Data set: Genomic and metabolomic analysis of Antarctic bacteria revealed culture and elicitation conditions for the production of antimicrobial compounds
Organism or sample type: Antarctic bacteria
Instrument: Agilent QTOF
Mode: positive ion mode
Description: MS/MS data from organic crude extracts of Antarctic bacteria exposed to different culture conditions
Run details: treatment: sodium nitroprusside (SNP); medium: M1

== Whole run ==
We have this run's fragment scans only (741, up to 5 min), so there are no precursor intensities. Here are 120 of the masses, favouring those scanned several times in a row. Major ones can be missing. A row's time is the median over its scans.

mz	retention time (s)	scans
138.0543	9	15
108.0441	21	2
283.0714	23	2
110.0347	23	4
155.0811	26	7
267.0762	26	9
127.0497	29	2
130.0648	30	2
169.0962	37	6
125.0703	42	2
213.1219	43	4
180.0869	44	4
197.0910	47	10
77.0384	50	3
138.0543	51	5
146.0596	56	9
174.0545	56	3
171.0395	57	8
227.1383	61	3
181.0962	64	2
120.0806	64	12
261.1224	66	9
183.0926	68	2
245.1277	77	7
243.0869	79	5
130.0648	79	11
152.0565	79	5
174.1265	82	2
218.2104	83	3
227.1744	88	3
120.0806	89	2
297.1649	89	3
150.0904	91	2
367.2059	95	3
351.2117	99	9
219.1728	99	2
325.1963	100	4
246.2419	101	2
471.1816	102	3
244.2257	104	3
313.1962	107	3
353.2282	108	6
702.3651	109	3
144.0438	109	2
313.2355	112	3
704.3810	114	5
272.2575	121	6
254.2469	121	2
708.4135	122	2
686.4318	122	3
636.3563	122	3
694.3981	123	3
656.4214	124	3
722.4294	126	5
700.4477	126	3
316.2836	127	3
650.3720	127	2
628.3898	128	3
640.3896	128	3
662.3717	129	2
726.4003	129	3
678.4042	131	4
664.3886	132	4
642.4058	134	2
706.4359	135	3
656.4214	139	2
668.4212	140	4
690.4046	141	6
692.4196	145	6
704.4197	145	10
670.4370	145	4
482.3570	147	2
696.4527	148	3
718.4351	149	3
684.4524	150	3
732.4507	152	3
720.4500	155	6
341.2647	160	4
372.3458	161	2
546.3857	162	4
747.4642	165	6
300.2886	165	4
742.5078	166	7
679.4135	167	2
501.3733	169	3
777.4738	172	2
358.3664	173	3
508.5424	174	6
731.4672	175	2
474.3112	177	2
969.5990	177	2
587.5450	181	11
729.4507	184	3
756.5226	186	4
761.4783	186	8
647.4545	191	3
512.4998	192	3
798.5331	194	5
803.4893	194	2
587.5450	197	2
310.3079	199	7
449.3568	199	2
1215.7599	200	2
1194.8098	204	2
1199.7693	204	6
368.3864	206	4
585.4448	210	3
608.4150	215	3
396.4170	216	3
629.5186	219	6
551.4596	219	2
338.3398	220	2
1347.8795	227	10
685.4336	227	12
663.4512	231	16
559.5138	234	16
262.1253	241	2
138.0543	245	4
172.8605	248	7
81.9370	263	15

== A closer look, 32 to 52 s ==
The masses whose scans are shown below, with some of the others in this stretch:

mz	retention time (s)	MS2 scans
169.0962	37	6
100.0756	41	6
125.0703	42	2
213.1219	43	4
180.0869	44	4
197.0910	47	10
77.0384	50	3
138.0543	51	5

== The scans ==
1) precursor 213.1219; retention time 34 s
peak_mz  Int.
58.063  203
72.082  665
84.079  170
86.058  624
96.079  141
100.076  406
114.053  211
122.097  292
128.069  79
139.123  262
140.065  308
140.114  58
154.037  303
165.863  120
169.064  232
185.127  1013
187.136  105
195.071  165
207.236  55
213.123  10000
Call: Best ion formula, uncertain: C10H17N2O3+. Estimated probability 0.79.
Annotated peaks:
72.082: C4H10N+
84.079: C5H10N+
100.076: C5H10NO+
122.097: C8H12N+ loss of C2H5NO3
128.069: C6H10NO2+ loss of C4H7NO
139.123: C8H15N2+ loss of C2H2O3
185.127: C9H17N2O2+ loss of CO
213.123: C10H17N2O3+ precursor
Possible structures for C10H16N2O3 [M+H]+ (probability):
staphyloamide B, CC(C)C1NC(=O)C2(O)CCCN2C1=O (16%)
CC(C)C1NC(=O)C2CC(O)CN2C1=O (12%)
other (72%)

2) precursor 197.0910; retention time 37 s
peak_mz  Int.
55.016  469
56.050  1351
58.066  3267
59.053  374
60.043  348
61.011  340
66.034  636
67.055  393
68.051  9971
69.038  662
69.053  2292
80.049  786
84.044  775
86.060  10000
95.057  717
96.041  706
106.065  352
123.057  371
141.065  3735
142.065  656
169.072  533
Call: Likely formula C9H12N2O3 ([M+H]+, ion C9H13N2O3+). Estimated probability 0.89.
Annotated peaks:
56.050: C3H6N+
58.066: C3H8N+
66.034: C4H4N+
68.051: C4H6N+
80.049: C5H6N+
84.044: C4H6NO+
86.060: C4H8NO+
141.065: C6H9N2O2+ loss of C3H4O
Possible structures for C9H12N2O3 [M+H]+ (probability):
C=CCN1C(=O)N2CCCC2(O)C1=O (4%)
C=CCN1C(=O)C2CC(O)CN2C1=O (in silico) (3%)
C=CC1NC(=O)C2CC(O)CN2C1=O (in silico) (3%)
O=C1C2CC(O)CN2C(=O)N1C1CC1 (in silico) (3%)
other (87%)

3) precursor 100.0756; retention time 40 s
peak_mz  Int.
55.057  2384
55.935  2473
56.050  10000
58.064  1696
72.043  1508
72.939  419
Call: Likely formula C5H9NO ([M+H]+, ion C5H10NO+). A better scan would help confirm this. Estimated probability 0.70.
Annotated peaks:
56.050: C3H6N+ loss of C2H4O
58.064: C3H8N+ loss of C2H2O
72.043: C3H6NO+ loss of C2H4

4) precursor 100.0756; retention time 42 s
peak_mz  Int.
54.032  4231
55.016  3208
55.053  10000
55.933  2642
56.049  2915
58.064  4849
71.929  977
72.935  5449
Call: Ion formula C5H10NO+; adduct and structure open. Possibly formed in the source. Estimated probability 1.00.
Annotated peaks:
54.032: C3H4N+ loss of C2H6O
55.053: C4H7+ loss of CH3NO
56.049: C3H6N+ loss of C2H4O
58.064: C3H8N+ loss of C2H2O

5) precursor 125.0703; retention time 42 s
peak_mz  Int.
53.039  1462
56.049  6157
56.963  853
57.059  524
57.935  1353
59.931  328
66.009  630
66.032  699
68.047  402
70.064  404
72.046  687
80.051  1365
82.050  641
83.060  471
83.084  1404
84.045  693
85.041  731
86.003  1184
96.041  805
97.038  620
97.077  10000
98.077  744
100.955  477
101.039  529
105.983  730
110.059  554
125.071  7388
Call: Likely formula C6H8N2O ([M+H]+, ion C6H9N2O+). Estimated probability 0.93.
Annotated peaks:
53.039: C4H5+ loss of C2H4N2O
56.049: C3H6N+ loss of C3H3NO
70.064: C4H8N+ loss of C2HNO
83.060: C4H7N2+ loss of C2H2O
84.045: C4H6NO+ loss of C2H3N
85.041: C3H5N2O+ loss of C3H4
97.038: C4H5N2O+ loss of C2H4
97.077: C5H9N2+ loss of CO
125.071: C6H9N2O+ precursor
Possible structures for C6H8N2O [M+H]+ (probability):
3,5-dimethyl-1H-pyridazin-6-one, Cc1cc(C)c(=O)[nH]n1 (10%)
2-hydroxy-3,6-dimethylpyrazine, Cc1cnc(C)c(=O)[nH]1 (6%)
other (84%)

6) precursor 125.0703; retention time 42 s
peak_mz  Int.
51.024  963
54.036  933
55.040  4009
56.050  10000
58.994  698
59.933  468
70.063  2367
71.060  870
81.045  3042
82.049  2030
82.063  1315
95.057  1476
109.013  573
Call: Likely formula C6H8N2O ([M+H]+, ion C6H9N2O+). Estimated probability 0.95.
Annotated peaks:
51.024: C4H3+ loss of C2H6N2O
56.050: C3H6N+ loss of C3H3NO
70.063: C4H8N+ loss of C2HNO
71.060: C3H7N2+ loss of C3H2O
81.045: C4H5N2+ loss of C2H4O

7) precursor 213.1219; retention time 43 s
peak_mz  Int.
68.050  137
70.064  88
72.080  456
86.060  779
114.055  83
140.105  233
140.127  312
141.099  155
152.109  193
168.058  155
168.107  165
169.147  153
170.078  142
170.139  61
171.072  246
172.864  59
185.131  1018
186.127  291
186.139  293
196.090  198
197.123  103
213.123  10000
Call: Ion formula C10H17N2O3+; adduct and structure open. A better scan would help confirm this.

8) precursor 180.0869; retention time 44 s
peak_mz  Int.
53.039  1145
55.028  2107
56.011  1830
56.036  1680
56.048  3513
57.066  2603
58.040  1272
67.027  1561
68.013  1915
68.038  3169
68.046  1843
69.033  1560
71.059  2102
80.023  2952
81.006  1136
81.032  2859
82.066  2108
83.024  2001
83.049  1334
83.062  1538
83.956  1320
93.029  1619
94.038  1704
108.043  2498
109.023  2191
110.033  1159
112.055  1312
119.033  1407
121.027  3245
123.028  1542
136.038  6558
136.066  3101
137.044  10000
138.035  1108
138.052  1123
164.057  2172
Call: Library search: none. Candidate ion formulas, none certain: C7H10N5O+ 0.84. If right, neutral C7H9N5O, [M+H]+. Under C7H10N5O+: assigned ions: 164.057 C6H6N5O+, 137.044 C5H5N4O+, 123.028 C4H3N4O+, 110.033 C4H4N3O+, 83.024 C3H3N2O+, 82.066 C5H8N+, 80.023 C3H2N3+, 71.059 C3H7N2+, 69.033 C4H5O+, 68.013 C3H2NO+, 56.048 C3H6N+, 55.028 C2H3N2+, 53.039 C4H5+.

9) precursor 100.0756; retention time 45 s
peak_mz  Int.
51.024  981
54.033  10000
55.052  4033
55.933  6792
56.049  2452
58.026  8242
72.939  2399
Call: Ion formula C5H10NO+; adduct and structure open. Possibly formed in the source. Some main peaks are unassigned, so the spectrum may be mixed.

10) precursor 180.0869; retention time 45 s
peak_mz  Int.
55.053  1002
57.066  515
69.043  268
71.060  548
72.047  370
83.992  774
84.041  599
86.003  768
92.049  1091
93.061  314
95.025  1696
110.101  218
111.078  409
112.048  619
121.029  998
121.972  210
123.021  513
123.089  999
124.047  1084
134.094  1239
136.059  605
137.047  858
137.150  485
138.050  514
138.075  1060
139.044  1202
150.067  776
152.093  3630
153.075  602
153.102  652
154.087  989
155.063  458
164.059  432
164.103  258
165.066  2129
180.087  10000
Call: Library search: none. No formula scored well. Losses from the precursor: CO to 152.093. Low-mass fragments fit 71.060 C3H7N2+, 55.053 C4H7+.

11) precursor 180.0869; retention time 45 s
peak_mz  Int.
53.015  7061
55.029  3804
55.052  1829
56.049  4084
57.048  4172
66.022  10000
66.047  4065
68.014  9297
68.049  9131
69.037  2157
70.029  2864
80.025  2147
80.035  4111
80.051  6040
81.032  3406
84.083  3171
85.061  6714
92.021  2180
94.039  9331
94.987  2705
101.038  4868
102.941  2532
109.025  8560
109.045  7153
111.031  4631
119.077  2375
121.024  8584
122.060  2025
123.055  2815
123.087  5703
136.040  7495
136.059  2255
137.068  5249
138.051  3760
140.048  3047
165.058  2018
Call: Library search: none. Candidate ion formulas, none certain: C7H10N5O+ 0.75. If right, neutral C7H9N5O, [M+H]+. Under C7H10N5O+: assigned ions: 123.055 C6H7N2O+, 94.039 C4H4N3+, 80.051 C5H6N+, 80.025 C3H2N3+, 70.029 C3H4NO+, 68.049 C4H6N+, 68.014 C3H2NO+, 56.049 C3H6N+, 55.029 C2H3N2+.

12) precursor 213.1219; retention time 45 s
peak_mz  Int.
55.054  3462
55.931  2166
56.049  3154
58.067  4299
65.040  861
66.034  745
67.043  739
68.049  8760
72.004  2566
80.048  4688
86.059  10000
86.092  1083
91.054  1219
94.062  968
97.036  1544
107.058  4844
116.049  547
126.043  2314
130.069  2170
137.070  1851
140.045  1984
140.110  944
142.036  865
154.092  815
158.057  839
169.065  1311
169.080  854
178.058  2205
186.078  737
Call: Best ion formula, uncertain: C10H17N2O3+. Estimated probability 0.57.
Annotated peaks:
55.054: C4H7+
56.049: C3H6N+
58.067: C3H8N+
65.040: C5H5+
66.034: C4H4N+
68.049: C4H6N+
80.048: C5H6N+
86.059: C4H8NO+
91.054: C7H7+
107.058: C6H7N2+
116.049: C8H6N+
137.070: C7H9N2O+ loss of C3H8O2

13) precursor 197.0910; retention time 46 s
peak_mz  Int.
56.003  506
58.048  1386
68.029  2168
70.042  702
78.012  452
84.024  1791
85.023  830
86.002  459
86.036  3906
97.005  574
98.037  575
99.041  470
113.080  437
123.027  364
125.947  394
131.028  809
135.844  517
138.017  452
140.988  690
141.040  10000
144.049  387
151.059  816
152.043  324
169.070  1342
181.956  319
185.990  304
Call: Ion formula C9H13N2O3+; adduct and structure open. A better scan would help confirm this.

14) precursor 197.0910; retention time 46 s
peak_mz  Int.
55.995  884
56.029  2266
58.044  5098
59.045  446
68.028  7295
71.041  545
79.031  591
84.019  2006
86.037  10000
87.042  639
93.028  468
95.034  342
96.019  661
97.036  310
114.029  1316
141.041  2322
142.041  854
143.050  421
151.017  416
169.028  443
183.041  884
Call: Ion formula C9H13N2O3+; adduct and structure open. A better scan would help confirm this. Estimated probability 0.97.
Possible structures (probability):
CC=C1NC(=O)C2CC(O)CN2C1=O as [M+H]+ (in silico) (10%)
O=C1NC(CCO)C(=O)N2CC(O)CC12 as [M+H-H2O]+ (5%)
other (85%)

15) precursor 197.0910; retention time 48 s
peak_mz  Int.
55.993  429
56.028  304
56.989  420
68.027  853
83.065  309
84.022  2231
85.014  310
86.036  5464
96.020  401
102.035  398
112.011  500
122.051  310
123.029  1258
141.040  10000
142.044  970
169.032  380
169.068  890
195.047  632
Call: Best ion formula, uncertain: C9H13N2O3+. A better scan would help confirm this. Estimated probability 0.81.

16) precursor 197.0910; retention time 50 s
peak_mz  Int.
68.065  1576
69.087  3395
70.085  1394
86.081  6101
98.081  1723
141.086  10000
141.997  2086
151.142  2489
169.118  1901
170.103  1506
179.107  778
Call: Ion formula C9H13N2O3+; adduct and structure open. A better scan would help confirm this.

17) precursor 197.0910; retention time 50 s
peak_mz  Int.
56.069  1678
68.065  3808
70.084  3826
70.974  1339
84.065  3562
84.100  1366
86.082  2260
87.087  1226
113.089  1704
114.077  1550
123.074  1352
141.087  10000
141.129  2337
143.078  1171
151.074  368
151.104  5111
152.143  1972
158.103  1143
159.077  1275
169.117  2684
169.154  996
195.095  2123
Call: Best ion formula, uncertain: C9H13N2O3+. A better scan would help confirm this.

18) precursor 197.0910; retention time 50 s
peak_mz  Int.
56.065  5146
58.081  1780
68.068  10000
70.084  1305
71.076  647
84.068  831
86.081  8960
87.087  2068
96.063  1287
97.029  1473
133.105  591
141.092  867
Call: Best ion formula, uncertain: C9H13N2O3+. A better scan would help confirm this. Some main peaks are unassigned, so the spectrum may be mixed.

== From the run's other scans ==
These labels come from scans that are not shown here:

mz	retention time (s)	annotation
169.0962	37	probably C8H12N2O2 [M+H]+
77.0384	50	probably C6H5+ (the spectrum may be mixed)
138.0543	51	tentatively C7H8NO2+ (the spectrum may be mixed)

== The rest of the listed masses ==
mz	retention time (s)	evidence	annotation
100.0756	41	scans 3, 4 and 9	probably C5H9NO [M+H]+
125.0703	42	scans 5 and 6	probably C6H8N2O [M+H]+
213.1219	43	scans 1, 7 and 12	tentatively C10H17N2O3+
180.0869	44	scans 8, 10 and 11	unknown
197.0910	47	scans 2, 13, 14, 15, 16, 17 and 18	probably C9H12N2O3 [M+H]+